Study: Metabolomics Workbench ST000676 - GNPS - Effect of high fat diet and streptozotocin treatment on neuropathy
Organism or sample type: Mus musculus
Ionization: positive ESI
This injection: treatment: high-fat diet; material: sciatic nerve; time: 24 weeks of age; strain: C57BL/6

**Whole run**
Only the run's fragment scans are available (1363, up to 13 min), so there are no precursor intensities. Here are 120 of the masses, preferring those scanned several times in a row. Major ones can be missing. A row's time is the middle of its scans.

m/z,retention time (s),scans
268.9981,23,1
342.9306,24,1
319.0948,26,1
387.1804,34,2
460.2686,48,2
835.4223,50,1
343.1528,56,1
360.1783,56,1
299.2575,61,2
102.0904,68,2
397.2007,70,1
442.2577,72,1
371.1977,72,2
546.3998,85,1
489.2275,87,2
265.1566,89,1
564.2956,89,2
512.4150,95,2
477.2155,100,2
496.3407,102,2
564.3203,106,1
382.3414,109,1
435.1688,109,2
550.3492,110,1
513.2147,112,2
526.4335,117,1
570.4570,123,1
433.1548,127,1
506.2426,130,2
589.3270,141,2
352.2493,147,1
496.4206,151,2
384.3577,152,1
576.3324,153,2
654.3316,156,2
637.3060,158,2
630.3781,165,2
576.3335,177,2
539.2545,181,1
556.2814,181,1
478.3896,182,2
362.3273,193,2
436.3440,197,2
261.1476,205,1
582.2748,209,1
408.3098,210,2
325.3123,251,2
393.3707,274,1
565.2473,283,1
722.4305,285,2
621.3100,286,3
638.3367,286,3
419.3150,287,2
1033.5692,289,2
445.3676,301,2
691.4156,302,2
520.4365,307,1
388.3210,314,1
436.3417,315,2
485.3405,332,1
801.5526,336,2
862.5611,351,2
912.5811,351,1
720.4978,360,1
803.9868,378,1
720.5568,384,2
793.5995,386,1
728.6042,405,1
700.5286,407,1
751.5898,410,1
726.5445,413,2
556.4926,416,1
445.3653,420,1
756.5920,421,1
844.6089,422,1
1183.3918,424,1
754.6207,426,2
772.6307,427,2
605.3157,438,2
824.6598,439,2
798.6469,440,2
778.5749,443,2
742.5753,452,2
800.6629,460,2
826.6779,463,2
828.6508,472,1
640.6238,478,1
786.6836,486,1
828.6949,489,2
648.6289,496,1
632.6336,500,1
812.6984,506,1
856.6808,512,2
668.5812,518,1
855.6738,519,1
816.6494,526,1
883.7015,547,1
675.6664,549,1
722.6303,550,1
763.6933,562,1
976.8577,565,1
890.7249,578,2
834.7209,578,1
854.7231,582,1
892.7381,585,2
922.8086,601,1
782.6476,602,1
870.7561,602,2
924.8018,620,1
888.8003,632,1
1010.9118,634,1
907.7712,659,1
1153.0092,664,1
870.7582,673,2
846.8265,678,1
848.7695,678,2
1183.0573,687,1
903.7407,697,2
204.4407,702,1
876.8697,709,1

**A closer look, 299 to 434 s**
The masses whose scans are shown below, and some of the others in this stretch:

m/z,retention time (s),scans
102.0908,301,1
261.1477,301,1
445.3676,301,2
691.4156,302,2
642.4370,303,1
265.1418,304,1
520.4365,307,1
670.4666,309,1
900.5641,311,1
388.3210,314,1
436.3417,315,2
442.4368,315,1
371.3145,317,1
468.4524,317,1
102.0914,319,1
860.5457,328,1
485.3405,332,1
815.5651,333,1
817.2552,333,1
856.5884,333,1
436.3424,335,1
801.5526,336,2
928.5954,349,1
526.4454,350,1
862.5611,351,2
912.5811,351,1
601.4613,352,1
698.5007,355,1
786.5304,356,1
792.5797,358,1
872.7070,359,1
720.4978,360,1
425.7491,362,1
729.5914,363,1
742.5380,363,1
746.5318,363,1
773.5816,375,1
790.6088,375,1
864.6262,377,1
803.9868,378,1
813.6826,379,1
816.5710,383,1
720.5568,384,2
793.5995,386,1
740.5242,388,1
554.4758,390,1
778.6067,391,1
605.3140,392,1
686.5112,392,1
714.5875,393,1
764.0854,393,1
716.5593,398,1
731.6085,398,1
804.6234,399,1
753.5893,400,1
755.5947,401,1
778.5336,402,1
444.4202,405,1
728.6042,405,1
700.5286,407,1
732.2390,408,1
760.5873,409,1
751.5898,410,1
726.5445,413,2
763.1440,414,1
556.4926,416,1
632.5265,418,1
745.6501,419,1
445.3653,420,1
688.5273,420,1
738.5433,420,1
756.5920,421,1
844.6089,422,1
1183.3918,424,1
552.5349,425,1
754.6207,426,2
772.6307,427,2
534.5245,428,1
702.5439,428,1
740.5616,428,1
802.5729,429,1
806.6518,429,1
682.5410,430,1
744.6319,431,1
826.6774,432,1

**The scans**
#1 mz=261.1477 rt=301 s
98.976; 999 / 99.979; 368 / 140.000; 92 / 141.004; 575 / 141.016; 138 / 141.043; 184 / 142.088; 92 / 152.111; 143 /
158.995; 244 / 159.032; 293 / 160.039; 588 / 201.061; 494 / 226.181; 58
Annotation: Best ion formula, uncertain: C16H21O3+. Possibly formed in the source.

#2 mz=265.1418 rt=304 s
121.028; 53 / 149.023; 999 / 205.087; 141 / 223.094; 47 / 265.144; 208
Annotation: Tentatively CCCCOC(=O)c1ccccc1C(=O)OCCC or a related isomer (C15H20O4, [M+H]+). Likely class: Benzene and substituted derivatives.
Chance of each structure for C15H20O4 [M+H]+: CCCCOC(=O)c1ccccc1C(=O)OCCC: 26% | not listed: 74%
Peak assignments: 121.028 = C7H5O2+ (loss of C8H16O2) | 149.023 = C8H5O3+ (loss of C7H16O) | 265.144 = C15H21O4+ (precursor)

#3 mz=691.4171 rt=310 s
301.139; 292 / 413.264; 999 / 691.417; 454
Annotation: Best ion formula, uncertain: C40H60NaO8+. A better scan would help confirm this.
Peak assignments: 301.139 = C16H22NaO4+ | 413.264 = C24H38NaO4+ | 691.417 = C40H60NaO8+ (precursor)

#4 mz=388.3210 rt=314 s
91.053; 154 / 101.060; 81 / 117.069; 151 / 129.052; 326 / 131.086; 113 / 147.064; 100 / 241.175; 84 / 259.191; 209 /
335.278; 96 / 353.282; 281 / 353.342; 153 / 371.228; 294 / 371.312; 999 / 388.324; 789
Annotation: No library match. Formula: undetermined. Losses from the precursor: H2O + NH3 to 353.282. Low-mass fragments fit 131.086 C10H11+, 117.069 C9H9+, 101.060 C5H9O2+.

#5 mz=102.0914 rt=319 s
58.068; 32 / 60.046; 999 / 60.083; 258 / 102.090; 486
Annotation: Best ion formula, uncertain: C5H12NO+.

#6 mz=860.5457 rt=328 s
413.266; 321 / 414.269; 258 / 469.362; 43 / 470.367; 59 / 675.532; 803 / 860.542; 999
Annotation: [M+H]+ of PS 42:8, C48H78NO10P (rule-based lipid annotation).

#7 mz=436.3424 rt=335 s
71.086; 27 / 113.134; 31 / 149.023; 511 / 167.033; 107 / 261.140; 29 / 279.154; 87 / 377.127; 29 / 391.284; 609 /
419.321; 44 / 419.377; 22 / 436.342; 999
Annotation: Likely Diisononyl phthalate, CC(C)CCCCCCOC(=O)c1ccccc1C(=O)OCCCCCCC(C)C or a close isomer (C26H42O4, [M+NH4]+). Likely class: Benzene and substituted derivatives. A better scan would help confirm this.
Peak assignments: 71.086 = C5H11+ | 149.023 = C8H5O3+ | 167.033 = C8H7O4+ | 391.284 = C24H39O4+ (loss of C2H7N) | 436.342 = C26H46NO4+ (precursor)

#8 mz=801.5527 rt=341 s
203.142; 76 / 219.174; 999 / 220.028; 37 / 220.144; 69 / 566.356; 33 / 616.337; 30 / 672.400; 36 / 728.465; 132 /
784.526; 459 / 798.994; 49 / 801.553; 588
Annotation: Tentatively Irganox 3114, CC(C)(C)c1cc(Cn2c(=O)n(Cc3cc(C(C)(C)C)c(O)c(C(C)(C)C)c3)c(=O)n(Cc3cc(C(C)(C)C)c(O)c(C(C)(C)C)c3)c2=O)cc(C(C)(C)C)c1O (C48H69N3O6, [M+NH4]+). Likely class: Benzene and substituted derivatives.
Chance of each structure for C48H69N3O6 [M+NH4]+: Irganox 3114, CC(C)(C)c1cc(Cn2c(=O)n(Cc3cc(C(C)(C)C)c(O)c(C(C)(C)C)c3)c(=O)n(Cc3cc(C(C)(C)C)c(O)c(C(C)(C)C)c3)c2=O)cc(C(C)(C)C)c1O: 66% | not listed: 34%
Peak assignments: 203.142 = C14H19O+ | 219.174 = C15H23O+ | 220.144 = C12H18N3O+ | 728.465 = C44H62N3O6+ (loss of C4H11N) | 784.526 = C48H70N3O6+ (loss of NH3) | 801.553 = C48H73N4O6+ (precursor)

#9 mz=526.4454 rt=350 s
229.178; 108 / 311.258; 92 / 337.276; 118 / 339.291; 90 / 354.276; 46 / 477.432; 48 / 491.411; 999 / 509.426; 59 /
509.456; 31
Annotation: Best ion formula, uncertain: C31H60NO5+.
Peak assignments: 311.258 = C19H35O3+ | 339.291 = C21H39O3+ (loss of C10H21NO2) | 491.411 = C31H55O4+ (loss of H2O + NH3)

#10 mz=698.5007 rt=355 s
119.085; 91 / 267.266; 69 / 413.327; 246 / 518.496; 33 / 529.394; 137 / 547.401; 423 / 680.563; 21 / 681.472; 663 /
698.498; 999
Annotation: Best ion formula, uncertain: C42H68NO7+.
Peak assignments: 119.085 = C9H11+ | 413.327 = C24H45O5+ | 681.472 = C42H65O7+ (loss of NH3) | 698.498 = C42H68NO7+ (precursor)

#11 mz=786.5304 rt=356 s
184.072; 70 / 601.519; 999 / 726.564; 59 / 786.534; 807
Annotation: phosphatidylserine; PS 36:3; C42H76NO10P; [M+H]+.
Peak assignments: 601.519 = C39H69O4+ (loss of C3H8NO6P) | 786.534 = C42H77NO10P+ (precursor)

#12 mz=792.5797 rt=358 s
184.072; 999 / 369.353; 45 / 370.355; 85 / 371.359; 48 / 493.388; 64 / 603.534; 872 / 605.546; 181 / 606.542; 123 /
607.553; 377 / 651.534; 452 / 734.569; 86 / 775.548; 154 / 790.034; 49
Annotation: Precursor ion composition C42H83NO10P+; no structure assigned.
Peak assignments: 184.072 = C5H15NO4P+ | 493.388 = C30H53O5+ | 603.534 = C39H71O4+ | 605.546 = C39H73O4+ (loss of C3H10NO6P) | 606.542 = C38H72NO4+ (loss of C4H11O6P) | 734.569 = C40H81NO8P+ (loss of C2H2O2) | 775.548 = C42H80O10P+ (loss of NH3)

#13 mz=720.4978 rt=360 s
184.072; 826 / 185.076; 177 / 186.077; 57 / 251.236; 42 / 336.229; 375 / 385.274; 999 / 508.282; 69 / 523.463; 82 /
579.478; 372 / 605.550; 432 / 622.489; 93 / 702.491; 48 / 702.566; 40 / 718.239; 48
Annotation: The ion is C41H71NO7P+. Likely class: Glycerophospholipids.
Peak assignments: 184.072 = C5H15NO4P+ | 251.236 = C17H31O+ | 336.229 = C16H35NO4P+ | 385.274 = C25H37O3+ | 508.282 = C27H43NO6P+ | 579.478 = C39H63O3+ (loss of C2H8NO4P)

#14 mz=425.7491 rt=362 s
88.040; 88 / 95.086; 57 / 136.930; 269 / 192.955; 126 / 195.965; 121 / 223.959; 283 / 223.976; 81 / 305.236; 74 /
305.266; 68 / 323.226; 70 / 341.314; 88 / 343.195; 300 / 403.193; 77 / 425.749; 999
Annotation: Reads as inorganic or metal-containing ion. A better scan would help confirm this.

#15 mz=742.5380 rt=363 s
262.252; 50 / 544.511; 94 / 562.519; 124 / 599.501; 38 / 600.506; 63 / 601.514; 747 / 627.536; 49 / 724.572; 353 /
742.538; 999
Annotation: Fragments are those of a phosphatidylethanolamine. Mass fits PE 36:3, C41H76NO8P, as [M+H]+.
Peak assignments: 262.252 = C18H32N+ | 544.511 = C36H66NO2+ (loss of C5H11O6P) | 562.519 = C36H68NO3+ (loss of C5H9O5P) | 599.501 = C39H67O4+ | 742.538 = C41H77NO8P+ (precursor)

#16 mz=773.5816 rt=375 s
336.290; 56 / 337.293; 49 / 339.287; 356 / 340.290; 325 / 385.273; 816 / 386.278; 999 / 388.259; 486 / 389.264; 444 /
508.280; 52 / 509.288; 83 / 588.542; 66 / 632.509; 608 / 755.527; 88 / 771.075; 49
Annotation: C42H82N2O8P+; most likely C42H78NO8P as [M+NH4]+. No structure assigned.
Peak assignments: 336.290 = C21H38NO2+ | 385.273 = C25H37O3+ | 388.259 = C20H39NO4P+

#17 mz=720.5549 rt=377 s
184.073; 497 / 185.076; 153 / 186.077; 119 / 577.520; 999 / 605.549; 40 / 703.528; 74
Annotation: The ion is C39H79NO8P+. Likely class: Glycerophospholipids.
Peak assignments: 184.073 = C5H15NO4P+ | 577.520 = C37H69O4+ | 703.528 = C39H76O8P+ (loss of NH3)

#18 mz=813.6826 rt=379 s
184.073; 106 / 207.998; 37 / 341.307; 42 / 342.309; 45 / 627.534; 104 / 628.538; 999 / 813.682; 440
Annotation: Best ion formula, uncertain: C47H94N2O6P+.

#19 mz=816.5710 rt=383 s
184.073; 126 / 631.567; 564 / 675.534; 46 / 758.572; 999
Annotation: Fragments are those of a phosphatidylserine. Mass fits PS 38:2, C44H82NO10P, as [M+H]+.
Peak assignments: 631.567 = C41H75O4+ (loss of C3H8NO6P) | 758.572 = C42H81NO8P+ (loss of C2H2O2)

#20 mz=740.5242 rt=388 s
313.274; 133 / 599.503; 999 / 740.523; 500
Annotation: PE 36:4, C41H74NO8P, [M+H]+; phosphatidylethanolamine by its class-specific fragments.
Peak assignments: 313.274 = C19H37O3+ | 599.503 = C39H67O4+ (loss of C2H8NO4P) | 740.523 = C41H75NO8P+ (precursor)

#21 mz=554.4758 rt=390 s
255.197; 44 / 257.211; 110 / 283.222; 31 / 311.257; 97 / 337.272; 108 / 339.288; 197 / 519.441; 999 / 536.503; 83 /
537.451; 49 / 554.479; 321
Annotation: C33H64NO5+; most likely C33H60O5 as [M+NH4]+. No structure assigned. Likely class: Glycerolipids.
Peak assignments: 255.197 = C15H27O3+ | 257.211 = C15H29O3+ | 311.257 = C19H35O3+ | 337.272 = C21H37O3+ | 339.288 = C21H39O3+ | 519.441 = C33H59O4+ (loss of H2O + NH3) | 537.451 = C33H61O5+ (loss of NH3) | 554.479 = C33H64NO5+ (precursor)

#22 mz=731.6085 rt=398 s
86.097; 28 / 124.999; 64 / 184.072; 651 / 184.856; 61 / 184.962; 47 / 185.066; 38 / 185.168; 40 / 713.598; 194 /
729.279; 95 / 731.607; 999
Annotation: sphingomyelin; SM 36:1;O2; C41H83N2O6P; [M+H]+.
Peak assignments: 86.097 = C5H12N+ | 124.999 = C2H6O4P+ | 184.072 = C5H15NO4P+ | 713.598 = C41H82N2O5P+ (loss of H2O) | 731.607 = C41H84N2O6P+ (precursor)

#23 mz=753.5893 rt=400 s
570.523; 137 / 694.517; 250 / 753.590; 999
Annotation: Appears at about the same time as scan 22, and together they fit one molecule, C41H83N2O6P, as [M+H]+ there and [M+Na]+ here. So this ion is probably C41H83N2NaO6P+.
Peak assignments: 694.517 = C38H74NNaO6P+ (loss of C3H9N) | 753.590 = C41H83N2NaO6P+ (precursor)

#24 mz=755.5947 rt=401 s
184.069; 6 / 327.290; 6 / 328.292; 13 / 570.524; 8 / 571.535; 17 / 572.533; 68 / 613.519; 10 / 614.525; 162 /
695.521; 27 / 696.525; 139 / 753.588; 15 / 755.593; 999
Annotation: Likely the lipid SM 36:1;O2 (C41H83N2O6P, [M+Na]+). The selected precursor is its M+2 isotope peak.

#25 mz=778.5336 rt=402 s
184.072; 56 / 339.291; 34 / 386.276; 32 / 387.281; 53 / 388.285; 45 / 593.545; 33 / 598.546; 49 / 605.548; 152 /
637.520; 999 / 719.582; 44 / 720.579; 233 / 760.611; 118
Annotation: The ion is C44H77NO8P+. Likely class: Glycerophospholipids.
Peak assignments: 388.285 = C24H38NO3+ | 605.548 = C39H73O4+ (loss of C5H4NO4P) | 637.520 = C42H69O4+ (loss of C2H8NO4P)

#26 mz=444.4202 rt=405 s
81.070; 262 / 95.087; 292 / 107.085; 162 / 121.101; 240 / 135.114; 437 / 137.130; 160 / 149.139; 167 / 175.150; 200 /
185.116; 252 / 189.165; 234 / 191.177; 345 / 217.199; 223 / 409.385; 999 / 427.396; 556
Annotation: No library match. Formula: undetermined. Low-mass fragments fit 121.101 C9H13+, 107.085 C8H11+, 81.070 C6H9+.

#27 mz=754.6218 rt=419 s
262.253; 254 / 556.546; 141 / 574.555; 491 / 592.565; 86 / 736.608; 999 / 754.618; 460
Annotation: Tentatively the lipid HexCer 38:2;O2 (C44H83NO8, [M+H]+).
Peak assignments: 262.253 = C18H32N+ | 556.546 = C38H70NO+ (loss of C6H14O7) | 574.555 = C38H72NO2+ (loss of C6H12O6) | 592.565 = C38H74NO3+ (loss of C6H10O5) | 736.608 = C44H82NO7+ (loss of H2O) | 754.618 = C44H84NO8+ (precursor)

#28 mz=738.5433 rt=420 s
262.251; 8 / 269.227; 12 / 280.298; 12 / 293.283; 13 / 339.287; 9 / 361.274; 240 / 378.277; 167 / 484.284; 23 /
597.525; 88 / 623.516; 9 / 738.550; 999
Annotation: Ion C42H77NO7P+; neutral C42H76NO7P, RDBE 6; structure open.
Peak assignments: 269.227 = C20H29+ | 280.298 = C19H38N+ | 293.283 = C20H37O+ | 361.274 = C23H37O3+ | 484.284 = C25H43NO6P+ | 597.525 = C40H69O3+ (loss of C2H8NO4P) | 738.550 = C42H77NO7P+ (precursor)

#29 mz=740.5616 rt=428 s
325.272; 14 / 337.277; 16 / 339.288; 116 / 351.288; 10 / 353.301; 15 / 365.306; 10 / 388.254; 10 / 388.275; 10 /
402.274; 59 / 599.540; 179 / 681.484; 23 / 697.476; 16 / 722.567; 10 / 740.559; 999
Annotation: Best ion formula, uncertain: C42H79NO7P+.
Peak assignments: 325.272 = C20H37O3+ | 339.288 = C21H39O3+ | 351.288 = C22H39O3+ | 365.306 = C23H41O3+ | 402.274 = C21H41NO4P+ | 599.540 = C40H71O3+ (loss of C2H8NO4P) | 681.484 = C39H70O7P+ (loss of C3H9N) | 740.559 = C42H79NO7P+ (precursor)

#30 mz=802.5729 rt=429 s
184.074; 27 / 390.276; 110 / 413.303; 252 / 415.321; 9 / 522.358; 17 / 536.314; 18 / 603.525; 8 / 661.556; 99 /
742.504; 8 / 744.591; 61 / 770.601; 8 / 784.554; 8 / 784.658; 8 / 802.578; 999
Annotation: The ion is C47H81NO7P+. Likely class: Glycerophospholipids.
Peak assignments: 184.074 = C5H15NO4P+ | 390.276 = C20H41NO4P+ | 522.358 = C33H48NO4+ | 536.314 = C29H47NO6P+ | 661.556 = C45H73O3+ (loss of C2H8NO4P) | 802.578 = C47H81NO7P+ (precursor)

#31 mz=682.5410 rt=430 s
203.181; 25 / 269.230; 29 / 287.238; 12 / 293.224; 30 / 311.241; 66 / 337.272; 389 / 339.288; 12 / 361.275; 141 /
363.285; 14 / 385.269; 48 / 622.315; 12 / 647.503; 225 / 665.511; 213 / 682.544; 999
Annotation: The ion is C43H72NO5+. Likely class: Glycerolipids.
Peak assignments: 337.272 = C21H37O3+ | 361.275 = C26H35N+• | 647.503 = C43H67O4+ (loss of H2O + NH3) | 665.511 = C43H69O5+ (loss of NH3) | 682.544 = C43H72NO5+ (precursor)

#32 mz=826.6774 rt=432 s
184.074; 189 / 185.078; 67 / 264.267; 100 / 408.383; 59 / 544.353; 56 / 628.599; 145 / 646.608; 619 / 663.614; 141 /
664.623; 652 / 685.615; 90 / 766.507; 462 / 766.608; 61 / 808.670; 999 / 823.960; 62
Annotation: The ion is C48H92NO9+. A better scan would help confirm this.

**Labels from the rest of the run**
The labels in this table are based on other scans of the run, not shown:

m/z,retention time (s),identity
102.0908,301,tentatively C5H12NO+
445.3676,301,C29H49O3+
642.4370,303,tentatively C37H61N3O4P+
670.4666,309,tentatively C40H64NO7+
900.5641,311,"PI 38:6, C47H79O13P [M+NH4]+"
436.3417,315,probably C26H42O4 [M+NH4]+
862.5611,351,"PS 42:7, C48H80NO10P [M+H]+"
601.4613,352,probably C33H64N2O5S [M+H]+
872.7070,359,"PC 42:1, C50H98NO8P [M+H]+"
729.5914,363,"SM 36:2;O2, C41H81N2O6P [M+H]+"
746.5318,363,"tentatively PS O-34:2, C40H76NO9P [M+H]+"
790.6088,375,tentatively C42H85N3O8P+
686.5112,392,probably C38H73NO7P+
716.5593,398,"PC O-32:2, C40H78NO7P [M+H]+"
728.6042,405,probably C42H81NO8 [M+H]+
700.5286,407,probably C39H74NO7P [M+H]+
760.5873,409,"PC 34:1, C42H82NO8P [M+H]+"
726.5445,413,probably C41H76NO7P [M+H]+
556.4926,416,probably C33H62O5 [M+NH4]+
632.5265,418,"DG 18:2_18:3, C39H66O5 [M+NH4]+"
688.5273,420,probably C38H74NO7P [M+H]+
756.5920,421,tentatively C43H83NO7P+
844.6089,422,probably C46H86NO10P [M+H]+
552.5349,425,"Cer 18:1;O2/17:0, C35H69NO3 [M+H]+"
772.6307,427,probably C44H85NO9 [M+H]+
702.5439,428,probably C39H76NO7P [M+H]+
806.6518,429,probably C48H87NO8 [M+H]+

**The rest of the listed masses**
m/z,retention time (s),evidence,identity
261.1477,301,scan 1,tentatively C16H21O3+
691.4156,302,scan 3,tentatively C40H60NaO8+
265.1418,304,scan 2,"tentatively CCCCOC(=O)c1ccccc1C(=O)OCCC or an isomer, C15H20O4 [M+H]+, usually a lab contaminant"
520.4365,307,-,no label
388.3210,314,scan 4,no label
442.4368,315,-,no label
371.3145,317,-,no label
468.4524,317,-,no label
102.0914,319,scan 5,tentatively C5H12NO+
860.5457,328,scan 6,"PS 42:8, C48H78NO10P [M+H]+"
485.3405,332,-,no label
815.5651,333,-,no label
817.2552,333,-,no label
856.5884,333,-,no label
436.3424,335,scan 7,"likely Diisononyl phthalate or an isomer, C26H42O4 [M+NH4]+, usually a lab contaminant"
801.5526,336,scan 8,"tentatively Irganox 3114, C48H69N3O6 [M+NH4]+, usually a lab contaminant"
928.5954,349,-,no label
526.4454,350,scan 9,tentatively C31H60NO5+
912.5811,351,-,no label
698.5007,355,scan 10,tentatively C42H68NO7+
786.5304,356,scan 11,"PS 36:3, C42H76NO10P [M+H]+"
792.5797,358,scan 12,C42H83NO10P+
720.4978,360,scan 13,C41H71NO7P+
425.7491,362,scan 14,probably an inorganic or metal-containing ion
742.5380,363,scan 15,"PE 36:3, C41H76NO8P [M+H]+"
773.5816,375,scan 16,probably C42H78NO8P [M+NH4]+
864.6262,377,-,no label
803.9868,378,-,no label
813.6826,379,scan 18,tentatively C47H94N2O6P+
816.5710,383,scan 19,"PS 38:2, C44H82NO10P [M+H]+"
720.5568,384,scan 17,C39H79NO8P+
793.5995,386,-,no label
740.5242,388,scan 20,"PE 36:4, C41H74NO8P [M+H]+"
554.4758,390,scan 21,probably C33H60O5 [M+NH4]+
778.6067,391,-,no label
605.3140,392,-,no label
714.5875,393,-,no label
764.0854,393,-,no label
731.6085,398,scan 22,"SM 36:1;O2, C41H83N2O6P [M+H]+"
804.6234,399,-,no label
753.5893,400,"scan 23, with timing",probably [M+Na]+ of the molecule that gives 731.6085 (SM 36:1;O2)
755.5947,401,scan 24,perhaps an isotope peak of C41H83N2NaO6P+
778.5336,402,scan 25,C44H77NO8P+
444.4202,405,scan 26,no label
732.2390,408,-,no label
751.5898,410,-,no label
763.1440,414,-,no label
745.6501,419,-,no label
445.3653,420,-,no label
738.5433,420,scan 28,C42H77NO7P+
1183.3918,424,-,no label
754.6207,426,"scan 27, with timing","tentatively HexCer 38:2;O2, C44H83NO8 [M+H]+, though it may just be [M+H-H2O]+ of the molecule that gives 772.6307 (C44H85NO9)"
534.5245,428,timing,probably [M+H-H2O]+ of the molecule that gives 552.5349 (Cer 18:1;O2/17:0)
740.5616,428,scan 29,tentatively C42H79NO7P+
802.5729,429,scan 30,C47H81NO7P+
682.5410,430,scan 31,C43H72NO5+
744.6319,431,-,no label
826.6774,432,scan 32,probably C48H92NO9+

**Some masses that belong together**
- At 398 s, 2 masses probably come from one molecule, SM 36:1;O2 (C41H83N2O6P): 731.6085 [M+H]+ and 753.5893 [M+Na]+.
- At 425 s, 2 masses probably come from one molecule, Cer 18:1;O2/17:0 (C35H69NO3): 552.5349 [M+H]+ and 534.5245 [M+H-H2O]+.